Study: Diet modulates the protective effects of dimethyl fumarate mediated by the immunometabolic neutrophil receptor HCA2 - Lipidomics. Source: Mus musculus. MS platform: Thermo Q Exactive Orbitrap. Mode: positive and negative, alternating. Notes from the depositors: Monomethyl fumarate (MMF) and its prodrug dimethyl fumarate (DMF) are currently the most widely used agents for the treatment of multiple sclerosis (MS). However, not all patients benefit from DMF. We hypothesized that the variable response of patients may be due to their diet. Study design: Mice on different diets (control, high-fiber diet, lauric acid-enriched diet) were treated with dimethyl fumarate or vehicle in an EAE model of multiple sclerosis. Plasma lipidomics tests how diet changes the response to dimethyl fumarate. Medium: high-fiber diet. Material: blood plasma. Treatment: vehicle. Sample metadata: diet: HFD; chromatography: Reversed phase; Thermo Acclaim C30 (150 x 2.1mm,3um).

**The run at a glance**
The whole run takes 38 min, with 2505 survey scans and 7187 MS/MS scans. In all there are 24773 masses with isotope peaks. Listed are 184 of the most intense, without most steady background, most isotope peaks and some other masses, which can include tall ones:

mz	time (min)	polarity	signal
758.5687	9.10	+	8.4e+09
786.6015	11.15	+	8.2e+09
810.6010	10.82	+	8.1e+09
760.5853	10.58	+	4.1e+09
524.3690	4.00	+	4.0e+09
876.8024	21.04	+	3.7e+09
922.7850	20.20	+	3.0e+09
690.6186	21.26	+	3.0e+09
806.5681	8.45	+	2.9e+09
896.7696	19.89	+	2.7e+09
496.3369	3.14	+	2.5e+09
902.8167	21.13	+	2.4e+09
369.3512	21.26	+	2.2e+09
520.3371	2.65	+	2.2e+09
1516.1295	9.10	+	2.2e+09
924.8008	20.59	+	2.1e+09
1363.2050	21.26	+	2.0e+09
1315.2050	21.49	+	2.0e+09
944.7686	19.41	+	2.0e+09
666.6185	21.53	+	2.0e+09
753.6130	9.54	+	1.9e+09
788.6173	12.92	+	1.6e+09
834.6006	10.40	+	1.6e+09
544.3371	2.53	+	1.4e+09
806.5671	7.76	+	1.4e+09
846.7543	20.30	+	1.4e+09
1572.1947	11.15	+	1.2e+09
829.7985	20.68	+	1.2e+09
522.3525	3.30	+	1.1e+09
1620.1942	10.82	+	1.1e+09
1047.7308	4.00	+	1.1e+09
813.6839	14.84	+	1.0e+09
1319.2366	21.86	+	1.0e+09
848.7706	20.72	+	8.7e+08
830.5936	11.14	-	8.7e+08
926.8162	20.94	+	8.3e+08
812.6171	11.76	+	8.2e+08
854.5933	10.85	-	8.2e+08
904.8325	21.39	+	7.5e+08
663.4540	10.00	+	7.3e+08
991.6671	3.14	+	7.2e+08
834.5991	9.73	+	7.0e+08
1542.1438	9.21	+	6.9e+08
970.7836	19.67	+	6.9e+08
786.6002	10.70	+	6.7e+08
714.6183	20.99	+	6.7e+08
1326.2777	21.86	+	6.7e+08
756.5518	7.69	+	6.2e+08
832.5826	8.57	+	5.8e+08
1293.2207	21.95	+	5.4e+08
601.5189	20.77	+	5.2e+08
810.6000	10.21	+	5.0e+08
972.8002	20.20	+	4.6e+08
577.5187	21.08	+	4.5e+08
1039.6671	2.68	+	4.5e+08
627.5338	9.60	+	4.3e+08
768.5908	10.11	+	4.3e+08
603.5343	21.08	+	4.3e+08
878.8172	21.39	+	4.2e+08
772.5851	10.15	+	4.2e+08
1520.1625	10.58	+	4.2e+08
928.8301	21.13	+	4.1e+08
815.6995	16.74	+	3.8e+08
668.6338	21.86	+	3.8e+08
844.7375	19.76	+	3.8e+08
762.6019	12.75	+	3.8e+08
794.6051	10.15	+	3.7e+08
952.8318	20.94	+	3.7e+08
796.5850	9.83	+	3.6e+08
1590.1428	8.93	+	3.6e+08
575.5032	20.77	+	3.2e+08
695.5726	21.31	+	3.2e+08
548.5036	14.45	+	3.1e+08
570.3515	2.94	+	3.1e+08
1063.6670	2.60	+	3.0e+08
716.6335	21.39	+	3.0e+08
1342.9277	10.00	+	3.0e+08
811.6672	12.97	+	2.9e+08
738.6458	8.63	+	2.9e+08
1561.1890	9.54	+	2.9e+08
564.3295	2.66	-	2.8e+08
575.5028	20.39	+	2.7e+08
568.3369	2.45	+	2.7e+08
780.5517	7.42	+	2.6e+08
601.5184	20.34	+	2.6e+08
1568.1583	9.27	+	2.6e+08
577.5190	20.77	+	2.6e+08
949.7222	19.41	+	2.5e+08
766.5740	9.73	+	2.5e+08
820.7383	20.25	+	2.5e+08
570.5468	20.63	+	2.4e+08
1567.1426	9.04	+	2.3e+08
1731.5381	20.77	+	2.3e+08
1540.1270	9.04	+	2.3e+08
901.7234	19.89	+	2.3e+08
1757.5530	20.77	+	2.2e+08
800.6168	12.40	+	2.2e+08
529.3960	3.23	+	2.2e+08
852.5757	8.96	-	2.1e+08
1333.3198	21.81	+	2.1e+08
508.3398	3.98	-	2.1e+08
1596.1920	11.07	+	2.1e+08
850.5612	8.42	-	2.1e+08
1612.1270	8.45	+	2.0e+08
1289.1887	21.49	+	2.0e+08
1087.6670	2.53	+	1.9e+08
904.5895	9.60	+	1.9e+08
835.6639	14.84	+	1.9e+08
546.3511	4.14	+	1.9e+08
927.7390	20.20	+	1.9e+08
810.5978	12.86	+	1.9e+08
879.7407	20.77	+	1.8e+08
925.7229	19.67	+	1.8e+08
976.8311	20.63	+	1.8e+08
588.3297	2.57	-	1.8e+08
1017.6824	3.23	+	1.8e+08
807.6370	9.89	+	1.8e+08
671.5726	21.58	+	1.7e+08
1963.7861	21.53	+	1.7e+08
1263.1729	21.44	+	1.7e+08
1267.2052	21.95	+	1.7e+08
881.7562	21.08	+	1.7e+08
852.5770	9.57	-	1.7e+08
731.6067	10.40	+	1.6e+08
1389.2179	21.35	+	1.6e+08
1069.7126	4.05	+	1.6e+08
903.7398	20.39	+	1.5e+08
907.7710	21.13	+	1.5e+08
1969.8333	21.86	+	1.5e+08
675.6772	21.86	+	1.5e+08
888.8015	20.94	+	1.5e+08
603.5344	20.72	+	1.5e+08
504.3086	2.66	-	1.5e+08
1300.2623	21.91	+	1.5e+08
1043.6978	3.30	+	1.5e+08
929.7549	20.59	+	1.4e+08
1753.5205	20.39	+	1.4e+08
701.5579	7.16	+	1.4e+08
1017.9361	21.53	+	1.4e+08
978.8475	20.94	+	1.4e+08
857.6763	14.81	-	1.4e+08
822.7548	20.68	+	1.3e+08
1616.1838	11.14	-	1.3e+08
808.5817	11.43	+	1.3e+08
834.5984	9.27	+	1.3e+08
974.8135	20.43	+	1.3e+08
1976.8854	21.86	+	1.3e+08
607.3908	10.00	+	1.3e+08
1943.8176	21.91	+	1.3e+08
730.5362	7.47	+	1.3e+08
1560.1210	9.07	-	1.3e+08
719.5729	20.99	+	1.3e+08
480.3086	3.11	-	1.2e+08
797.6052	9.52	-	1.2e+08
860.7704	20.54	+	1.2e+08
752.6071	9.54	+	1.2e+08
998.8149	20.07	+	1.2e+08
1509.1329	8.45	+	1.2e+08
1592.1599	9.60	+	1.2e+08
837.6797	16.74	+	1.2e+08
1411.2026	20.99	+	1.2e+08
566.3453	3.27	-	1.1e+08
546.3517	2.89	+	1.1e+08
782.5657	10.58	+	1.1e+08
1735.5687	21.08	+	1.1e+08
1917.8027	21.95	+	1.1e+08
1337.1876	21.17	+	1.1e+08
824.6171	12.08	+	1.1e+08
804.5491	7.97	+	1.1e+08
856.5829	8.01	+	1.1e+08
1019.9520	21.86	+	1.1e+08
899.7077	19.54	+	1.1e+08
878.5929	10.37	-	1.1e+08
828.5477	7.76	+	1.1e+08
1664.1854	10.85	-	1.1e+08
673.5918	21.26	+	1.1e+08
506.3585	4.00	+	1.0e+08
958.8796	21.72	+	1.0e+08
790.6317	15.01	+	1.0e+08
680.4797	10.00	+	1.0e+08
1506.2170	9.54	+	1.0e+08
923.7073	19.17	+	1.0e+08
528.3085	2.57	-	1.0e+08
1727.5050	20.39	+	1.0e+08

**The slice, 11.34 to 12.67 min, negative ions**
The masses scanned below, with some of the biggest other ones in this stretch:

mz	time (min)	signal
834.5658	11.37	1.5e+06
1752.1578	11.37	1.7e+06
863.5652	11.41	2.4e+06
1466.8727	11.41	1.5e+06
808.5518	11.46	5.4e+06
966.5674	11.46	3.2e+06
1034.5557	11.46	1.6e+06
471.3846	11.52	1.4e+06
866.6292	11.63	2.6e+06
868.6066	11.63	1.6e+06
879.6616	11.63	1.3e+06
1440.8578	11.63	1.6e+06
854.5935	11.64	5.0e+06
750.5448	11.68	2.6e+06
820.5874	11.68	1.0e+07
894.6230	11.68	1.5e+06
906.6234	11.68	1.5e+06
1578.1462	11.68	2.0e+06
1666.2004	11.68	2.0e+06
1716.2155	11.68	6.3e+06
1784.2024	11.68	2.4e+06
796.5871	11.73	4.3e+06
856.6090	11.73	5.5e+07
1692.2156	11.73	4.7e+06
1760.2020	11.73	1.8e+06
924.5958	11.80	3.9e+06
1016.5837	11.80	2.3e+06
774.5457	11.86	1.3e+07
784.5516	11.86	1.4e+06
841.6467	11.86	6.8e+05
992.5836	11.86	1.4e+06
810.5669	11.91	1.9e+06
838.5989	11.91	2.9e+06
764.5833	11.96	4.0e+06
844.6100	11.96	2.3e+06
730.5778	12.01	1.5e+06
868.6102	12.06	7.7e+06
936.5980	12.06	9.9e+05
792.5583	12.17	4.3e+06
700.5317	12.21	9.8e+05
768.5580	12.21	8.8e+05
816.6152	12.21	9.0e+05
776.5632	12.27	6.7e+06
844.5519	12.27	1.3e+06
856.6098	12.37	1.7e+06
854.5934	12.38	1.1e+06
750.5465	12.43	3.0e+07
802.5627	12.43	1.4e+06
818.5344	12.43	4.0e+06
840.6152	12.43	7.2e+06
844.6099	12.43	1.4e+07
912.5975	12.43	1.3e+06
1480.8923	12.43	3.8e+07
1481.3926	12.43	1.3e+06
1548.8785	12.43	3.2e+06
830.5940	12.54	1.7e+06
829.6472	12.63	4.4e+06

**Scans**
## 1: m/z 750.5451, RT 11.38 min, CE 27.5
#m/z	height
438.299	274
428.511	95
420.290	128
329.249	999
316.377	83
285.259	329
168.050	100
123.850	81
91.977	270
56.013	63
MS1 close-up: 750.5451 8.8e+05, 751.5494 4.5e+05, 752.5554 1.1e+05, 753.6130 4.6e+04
Ion C43H77NO7P-, likely [M-H]- of C43H78NO7P; structure open.
Annotated peaks: 438.299 C21H45NO6P-; 420.290 C21H43NO5P-; 329.249 C22H33O2-; 285.259 C21H33-

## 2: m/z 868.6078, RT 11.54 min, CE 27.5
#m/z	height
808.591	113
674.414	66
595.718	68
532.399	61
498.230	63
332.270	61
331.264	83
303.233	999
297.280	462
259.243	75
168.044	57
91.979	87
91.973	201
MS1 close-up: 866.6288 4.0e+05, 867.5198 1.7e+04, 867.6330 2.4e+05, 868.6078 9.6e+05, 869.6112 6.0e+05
Fragments are those of a phosphatidylcholine. Mass fits PC 19:0_20:4, C47H86NO8P, as [M+HCOO]-. Chain lengths come from the fragments; sn-positions and double-bond positions are open.
Annotated peaks: 808.591 C46H83NO8P- (loss of C2H4O2); 498.230 C24H37NO8P-; 331.264 C22H35O2-; 303.233 C20H31O2-; 297.280 C19H37O2-; 259.243 C19H31-; 168.044 C4H11NO4P-

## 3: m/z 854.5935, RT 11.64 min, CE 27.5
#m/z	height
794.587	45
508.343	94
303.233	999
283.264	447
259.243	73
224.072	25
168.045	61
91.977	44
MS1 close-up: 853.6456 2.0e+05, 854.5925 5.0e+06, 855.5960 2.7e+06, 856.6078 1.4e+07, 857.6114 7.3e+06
Lipid PC 38:4 (C46H84NO8P, [M+HCOO]-); chains and positions are not fixed.
Annotated peaks: 508.343 C25H51NO7P-; 303.233 C20H31O2-; 283.264 C18H35O2-; 259.243 C19H31-; 168.045 C4H11NO4P-

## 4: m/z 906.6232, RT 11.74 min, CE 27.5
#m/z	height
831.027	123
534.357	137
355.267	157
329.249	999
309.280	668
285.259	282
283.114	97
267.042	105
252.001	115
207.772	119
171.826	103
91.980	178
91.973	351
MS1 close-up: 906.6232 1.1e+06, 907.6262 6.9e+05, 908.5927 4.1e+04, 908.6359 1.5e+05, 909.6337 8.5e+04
Ion formula C51H89NO10P-; adduct and structure open. Class: Glycerophospholipids.
Annotated peaks: 534.357 C27H53NO7P-; 355.267 C24H35O2-; 329.249 C22H33O2-; 309.280 C20H37O2-; 285.259 C21H33-; 283.114 C21H15O-; 267.042 C12H12O5P-

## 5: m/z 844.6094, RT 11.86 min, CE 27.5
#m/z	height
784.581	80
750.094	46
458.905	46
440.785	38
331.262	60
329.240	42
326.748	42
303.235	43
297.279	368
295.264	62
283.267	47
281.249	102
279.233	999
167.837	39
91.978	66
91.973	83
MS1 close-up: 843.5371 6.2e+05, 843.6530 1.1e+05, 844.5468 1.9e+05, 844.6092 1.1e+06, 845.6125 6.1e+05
Fragments are those of a phosphatidylcholine. Mass fits PC 18:2_19:0, C45H86NO8P, as [M+HCOO]-. Double-bond positions are not determined.
Annotated peaks: 303.235 C20H31O2-; 297.279 C19H37O2-; 295.264 C19H35O2-; 283.267 C18H35O2-; 281.249 C18H33O2-; 279.233 C18H31O2-

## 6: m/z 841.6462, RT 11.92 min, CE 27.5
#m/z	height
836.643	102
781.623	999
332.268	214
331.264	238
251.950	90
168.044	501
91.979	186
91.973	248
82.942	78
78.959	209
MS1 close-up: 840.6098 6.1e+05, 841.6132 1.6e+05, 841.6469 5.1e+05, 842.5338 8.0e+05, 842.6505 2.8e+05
Ion formula C47H90N2O8P-; adduct and structure open. Class: Sphingolipids.
Annotated peaks: 781.623 C45H86N2O6P- (loss of C2H4O2); 331.264 C22H35O2-; 168.044 C4H11NO4P-; 78.959 O3P-

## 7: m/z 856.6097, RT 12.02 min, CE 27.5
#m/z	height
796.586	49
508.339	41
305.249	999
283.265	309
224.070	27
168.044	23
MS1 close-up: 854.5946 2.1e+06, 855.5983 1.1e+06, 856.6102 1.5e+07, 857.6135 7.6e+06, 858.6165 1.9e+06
The fragments point to phosphatidylcholine: PC 18:0_20:3, C46H86NO8P, [M+HCOO]-. Double-bond positions are not determined.
Annotated peaks: 796.586 C45H83NO8P- (loss of C2H4O2); 508.339 C25H51NO7P-; 305.249 C20H33O2-; 283.265 C18H35O2-

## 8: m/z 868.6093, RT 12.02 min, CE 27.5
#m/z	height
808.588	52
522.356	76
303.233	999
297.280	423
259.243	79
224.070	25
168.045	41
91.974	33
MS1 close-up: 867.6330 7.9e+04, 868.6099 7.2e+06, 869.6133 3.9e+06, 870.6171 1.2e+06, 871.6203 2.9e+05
[M+HCOO]- of PC 19:0_20:4, C47H86NO8P (rule-based lipid annotation).
Annotated peaks: 808.588 C46H83NO8P- (loss of C2H4O2); 522.356 C26H53NO7P-; 303.233 C20H31O2-; 297.280 C19H37O2-; 259.243 C19H31-; 168.045 C4H11NO4P-

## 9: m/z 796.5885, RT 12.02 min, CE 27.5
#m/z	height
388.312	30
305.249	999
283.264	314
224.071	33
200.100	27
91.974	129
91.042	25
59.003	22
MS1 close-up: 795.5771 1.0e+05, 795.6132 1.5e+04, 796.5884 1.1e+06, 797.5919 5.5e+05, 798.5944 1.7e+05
Ion C45H83NO8P-, likely [M-H]- of C45H84NO8P; structure open. Class: Glycerophospholipids.
Chance of each structure for C45H84NO8P [M-H]-: 22% CCCCCCCCC=CCC=CCC=CCCCC(=O)OC(COC(=O)CCCCCCCCCCCCCCCCC)COP(=O)(O)OCCN(C)C; 6% CCCCCCCCC=CCC=CCC=CCCCC(=O)OCC(COP(=O)(O)OCCN(C)C)OC(=O)CCCCCCCCCCCCCCCCC; 72% not listed
Annotated peaks: 305.249 C20H33O2-; 283.264 C18H35O2-

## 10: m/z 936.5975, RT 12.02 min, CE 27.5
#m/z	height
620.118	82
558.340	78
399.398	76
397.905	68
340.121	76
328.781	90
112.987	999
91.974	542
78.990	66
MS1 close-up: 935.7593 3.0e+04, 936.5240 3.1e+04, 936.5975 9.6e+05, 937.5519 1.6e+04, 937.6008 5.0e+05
Appears at about the same time as scan 8, and together they fit one molecule, C47H86NO8P, as [M+HCOO]- there and [M+HCOO+HCOONa]- here. The ion is then C49H88NNaO12P-.
Annotated peaks: 340.121 C19H18NO5-; 112.987 C2H2NaO4-

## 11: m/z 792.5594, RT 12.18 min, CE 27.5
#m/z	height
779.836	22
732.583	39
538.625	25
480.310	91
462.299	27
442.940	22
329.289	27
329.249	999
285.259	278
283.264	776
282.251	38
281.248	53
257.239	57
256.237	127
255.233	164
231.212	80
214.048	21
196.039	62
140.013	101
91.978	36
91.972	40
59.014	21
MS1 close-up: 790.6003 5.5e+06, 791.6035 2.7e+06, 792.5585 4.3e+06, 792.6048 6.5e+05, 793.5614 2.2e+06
Fragments are those of a phosphatidylethanolamine. Mass fits PE 18:0_22:5, C45H80NO8P, as [M-H]-. Chain lengths come from the fragments; sn-positions and double-bond positions are open.
Annotated peaks: 480.310 C23H47NO7P-; 329.249 C22H33O2-; 285.259 C21H33-; 283.264 C18H35O2-; 281.248 C18H33O2-; 255.233 C16H31O2-; 231.212 C17H27-; 196.039 C5H11NO5P-; 140.013 C2H7NO4P-

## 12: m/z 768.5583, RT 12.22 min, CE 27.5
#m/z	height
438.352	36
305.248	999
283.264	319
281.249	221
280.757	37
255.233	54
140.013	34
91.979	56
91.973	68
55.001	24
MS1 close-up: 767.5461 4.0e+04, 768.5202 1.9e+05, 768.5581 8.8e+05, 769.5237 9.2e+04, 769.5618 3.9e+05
Level 3: PE 18:0_20:3 | C43H80NO8P | [M-H]-. Chain lengths come from the fragments; sn-positions and double-bond positions are open.
Annotated peaks: 305.248 C20H33O2-; 283.264 C18H35O2-; 281.249 C18H33O2-; 255.233 C16H31O2-

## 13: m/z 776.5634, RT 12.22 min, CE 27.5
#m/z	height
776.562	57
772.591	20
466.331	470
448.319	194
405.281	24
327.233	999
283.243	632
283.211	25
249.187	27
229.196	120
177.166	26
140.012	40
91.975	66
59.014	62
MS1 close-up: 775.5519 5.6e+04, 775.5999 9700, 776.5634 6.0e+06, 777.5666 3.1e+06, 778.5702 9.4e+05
Ion formula C45H79NO7P-; adduct and structure open. Class: Glycerophospholipids.
Annotated peaks: 776.562 C45H79NO7P- precursor; 448.319 C23H47NO5P-; 283.243 C21H31-; 229.196 C17H25-; 140.012 C2H7NO4P-; 59.014 C2H3O2-

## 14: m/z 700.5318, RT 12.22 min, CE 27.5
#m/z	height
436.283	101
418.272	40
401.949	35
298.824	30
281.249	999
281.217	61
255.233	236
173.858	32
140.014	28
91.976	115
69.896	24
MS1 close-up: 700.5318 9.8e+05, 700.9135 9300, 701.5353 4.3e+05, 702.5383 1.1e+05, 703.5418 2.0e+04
Ion C39H75NO7P-, likely [M-H]- of C39H76NO7P; structure open. Class: Glycerophospholipids.
Annotated peaks: 436.283 C21H43NO6P-; 418.272 C21H41NO5P-; 281.249 C18H33O2-; 255.233 C16H31O2-

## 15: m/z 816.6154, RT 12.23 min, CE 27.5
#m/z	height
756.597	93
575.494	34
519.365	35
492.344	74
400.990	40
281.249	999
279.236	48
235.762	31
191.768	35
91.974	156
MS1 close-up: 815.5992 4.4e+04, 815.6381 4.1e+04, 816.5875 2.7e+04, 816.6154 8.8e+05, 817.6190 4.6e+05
Ion C45H87NO9P-, likely [M+HCOO]- of C44H86NO7P; structure open.
Annotated peaks: 756.597 C43H83NO7P- (loss of C2H4O2); 492.344 C25H51NO6P-; 281.249 C18H33O2-; 279.236 C18H31O2-

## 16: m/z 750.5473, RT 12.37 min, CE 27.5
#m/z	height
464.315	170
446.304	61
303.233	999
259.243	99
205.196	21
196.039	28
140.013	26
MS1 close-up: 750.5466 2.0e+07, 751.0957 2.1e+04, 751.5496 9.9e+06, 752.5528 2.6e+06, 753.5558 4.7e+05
Ion C43H77NO7P-, likely [M-H]- of C43H78NO7P; structure open. Class: Glycerophospholipids.
Annotated peaks: 464.315 C23H47NO6P-; 446.304 C23H45NO5P-; 303.233 C20H31O2-; 259.243 C19H31-

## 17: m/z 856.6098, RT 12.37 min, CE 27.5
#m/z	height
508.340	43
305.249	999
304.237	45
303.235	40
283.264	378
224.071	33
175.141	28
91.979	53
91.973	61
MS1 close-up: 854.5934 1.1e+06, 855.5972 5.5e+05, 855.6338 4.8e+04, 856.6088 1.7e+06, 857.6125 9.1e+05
Ion C47H87NO10P-, likely [M+HCOO]- of C46H86NO8P; structure open. Class: Glycerophospholipids.
Annotated peaks: 508.340 C25H51NO7P-; 305.249 C20H33O2-; 283.264 C18H35O2-

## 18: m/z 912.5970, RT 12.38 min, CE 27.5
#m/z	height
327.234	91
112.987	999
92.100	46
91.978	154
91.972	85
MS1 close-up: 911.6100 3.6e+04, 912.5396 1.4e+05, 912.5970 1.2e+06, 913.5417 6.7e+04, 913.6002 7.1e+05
Ion formula C47H88NNaO12P-; adduct and structure open. This ion alone may not settle the call.
Annotated peaks: 112.987 C2H2NaO4-

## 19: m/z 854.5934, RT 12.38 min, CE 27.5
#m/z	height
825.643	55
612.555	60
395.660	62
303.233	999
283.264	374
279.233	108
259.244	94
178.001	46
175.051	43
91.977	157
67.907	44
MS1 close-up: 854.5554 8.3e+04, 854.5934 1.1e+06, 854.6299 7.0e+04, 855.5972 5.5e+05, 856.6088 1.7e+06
Lipid PC 38:4 (C46H84NO8P, [M+HCOO]-); chains and positions are not fixed.
Annotated peaks: 303.233 C20H31O2-; 283.264 C18H35O2-; 279.233 C18H31O2-; 259.244 C19H31-; 178.001 C4H4NO7-

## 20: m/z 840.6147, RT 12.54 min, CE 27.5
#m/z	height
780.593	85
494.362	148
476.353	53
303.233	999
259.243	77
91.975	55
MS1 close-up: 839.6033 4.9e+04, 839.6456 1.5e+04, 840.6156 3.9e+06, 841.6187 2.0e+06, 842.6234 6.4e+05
Ion C47H87NO9P-, likely [M+HCOO]- of C46H86NO7P; structure open. Class: Glycerophospholipids.
Annotated peaks: 780.593 C45H83NO7P- (loss of C2H4O2); 494.362 C25H53NO6P-; 476.353 C25H51NO5P-; 303.233 C20H31O2-; 259.243 C19H31-

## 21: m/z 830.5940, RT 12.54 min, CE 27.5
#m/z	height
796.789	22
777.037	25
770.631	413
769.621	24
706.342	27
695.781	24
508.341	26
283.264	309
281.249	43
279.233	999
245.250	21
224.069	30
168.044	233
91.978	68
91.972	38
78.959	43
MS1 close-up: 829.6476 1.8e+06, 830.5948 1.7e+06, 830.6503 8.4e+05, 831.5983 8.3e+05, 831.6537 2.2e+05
Ion formula C45H85NO10P-; adduct and structure open. Class: Glycerophospholipids.
Annotated peaks: 283.264 C18H35O2-; 281.249 C18H33O2-; 279.233 C18H31O2-; 168.044 C4H11NO4P-; 78.959 O3P-

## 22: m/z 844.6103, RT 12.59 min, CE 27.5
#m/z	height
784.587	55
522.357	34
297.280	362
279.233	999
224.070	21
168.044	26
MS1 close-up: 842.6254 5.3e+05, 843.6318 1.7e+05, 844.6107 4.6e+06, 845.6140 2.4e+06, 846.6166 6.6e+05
[M+HCOO]- of PC 18:2_19:0, C45H86NO8P (rule-based lipid annotation).
Annotated peaks: 784.587 C44H83NO8P- (loss of C2H4O2); 297.280 C19H37O2-; 279.233 C18H31O2-

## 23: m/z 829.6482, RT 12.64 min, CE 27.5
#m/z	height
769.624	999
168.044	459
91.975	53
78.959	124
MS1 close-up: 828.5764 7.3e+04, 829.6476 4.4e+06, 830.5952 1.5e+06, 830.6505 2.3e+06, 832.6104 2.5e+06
[M+HCOO]- of SM 40:2;O2, C45H89N2O6P (rule-based lipid annotation). Sum composition; the individual chains are not resolved.
Annotated peaks: 769.624 C44H86N2O6P- (loss of C2H4O2); 168.044 C4H11NO4P-; 78.959 O3P-

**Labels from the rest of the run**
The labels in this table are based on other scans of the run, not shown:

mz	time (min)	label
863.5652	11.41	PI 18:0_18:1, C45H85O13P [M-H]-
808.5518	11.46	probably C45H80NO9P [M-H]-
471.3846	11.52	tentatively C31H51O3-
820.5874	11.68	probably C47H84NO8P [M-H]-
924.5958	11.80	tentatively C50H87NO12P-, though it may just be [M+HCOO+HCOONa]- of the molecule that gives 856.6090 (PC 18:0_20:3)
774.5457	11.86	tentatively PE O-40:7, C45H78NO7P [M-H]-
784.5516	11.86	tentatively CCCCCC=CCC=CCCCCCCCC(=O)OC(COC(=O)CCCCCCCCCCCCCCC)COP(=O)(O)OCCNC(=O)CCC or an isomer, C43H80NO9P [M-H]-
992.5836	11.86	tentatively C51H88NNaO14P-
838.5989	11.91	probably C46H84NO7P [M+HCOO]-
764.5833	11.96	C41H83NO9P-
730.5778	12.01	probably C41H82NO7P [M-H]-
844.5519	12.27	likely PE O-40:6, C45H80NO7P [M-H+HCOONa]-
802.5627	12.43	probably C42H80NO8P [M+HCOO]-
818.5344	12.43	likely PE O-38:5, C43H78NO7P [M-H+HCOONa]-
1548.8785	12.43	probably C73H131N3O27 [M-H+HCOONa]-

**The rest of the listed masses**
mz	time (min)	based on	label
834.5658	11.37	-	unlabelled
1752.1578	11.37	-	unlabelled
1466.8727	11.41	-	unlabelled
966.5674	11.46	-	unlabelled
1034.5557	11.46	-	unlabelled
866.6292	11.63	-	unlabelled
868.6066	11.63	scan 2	PC 19:0_20:4, C47H86NO8P [M+HCOO]-
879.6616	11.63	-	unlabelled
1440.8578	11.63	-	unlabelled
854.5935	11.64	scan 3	PC 38:4, C46H84NO8P [M+HCOO]-
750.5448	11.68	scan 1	probably C43H78NO7P [M-H]-
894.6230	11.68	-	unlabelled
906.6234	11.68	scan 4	C51H89NO10P-
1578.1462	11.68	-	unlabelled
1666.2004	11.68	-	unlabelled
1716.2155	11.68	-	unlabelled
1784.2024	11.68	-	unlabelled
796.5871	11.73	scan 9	probably C45H84NO8P [M-H]-
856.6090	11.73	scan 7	PC 18:0_20:3, C46H86NO8P [M+HCOO]-
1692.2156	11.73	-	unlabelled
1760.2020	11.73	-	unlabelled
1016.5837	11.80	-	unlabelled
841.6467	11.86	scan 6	C47H90N2O8P-
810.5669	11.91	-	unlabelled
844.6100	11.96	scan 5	PC 18:2_19:0, C45H86NO8P [M+HCOO]-
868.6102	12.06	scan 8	PC 19:0_20:4, C47H86NO8P [M+HCOO]-
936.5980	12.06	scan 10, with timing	probably [M+HCOO+HCOONa]- of the molecule that gives 868.6102 (PC 19:0_20:4)
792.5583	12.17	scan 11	PE 18:0_22:5, C45H80NO8P [M-H]-
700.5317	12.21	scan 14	probably C39H76NO7P [M-H]-
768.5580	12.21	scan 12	PE 18:0_20:3, C43H80NO8P [M-H]-
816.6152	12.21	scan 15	probably C44H86NO7P [M+HCOO]-
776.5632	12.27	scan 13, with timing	probably [M-H]- of the molecule that gives 844.5519 (likely PE O-40:6)
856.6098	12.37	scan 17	probably C46H86NO8P [M+HCOO]-
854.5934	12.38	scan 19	PC 38:4, C46H84NO8P [M+HCOO]-
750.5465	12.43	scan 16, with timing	probably [M-H]- of the molecule that gives 818.5344 (likely PE O-38:5)
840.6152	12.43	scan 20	probably C46H86NO7P [M+HCOO]-
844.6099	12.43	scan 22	PC 18:2_19:0, C45H86NO8P [M+HCOO]-
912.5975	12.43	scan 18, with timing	probably [M+HCOO+HCOONa]- of the molecule that gives 844.6099 (PC 18:2_19:0)
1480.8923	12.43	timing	probably [M-H]- of the molecule that gives 1548.8785 (C73H131N3O27)
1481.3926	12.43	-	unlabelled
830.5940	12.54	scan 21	C45H85NO10P-
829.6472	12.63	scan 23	SM 40:2;O2, C45H89N2O6P [M+HCOO]-

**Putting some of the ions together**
- At 12.06 min, 2 masses probably come from one molecule, PC 19:0_20:4 (C47H86NO8P): 868.6102 [M+HCOO]- and 936.5980 [M+HCOO+HCOONa]-.
- At 12.27 min, 2 masses probably come from one molecule, likely PE O-40:6 (C45H80NO7P): 844.5519 [M-H+HCOONa]- and 776.5632 [M-H]-.
- At 12.43 min, 2 masses probably come from one molecule, PC 18:2_19:0 (C45H86NO8P): 844.6099 [M+HCOO]- and 912.5975 [M+HCOO+HCOONa]-.
- At 12.43 min, 2 masses probably come from one molecule, likely PE O-38:5 (C43H78NO7P): 818.5344 [M-H+HCOONa]- and 750.5465 [M-H]-.
- At 12.43 min, 2 masses probably come from one molecule, C73H131N3O27: 1548.8785 [M-H+HCOONa]- and 1480.8923 [M-H]-.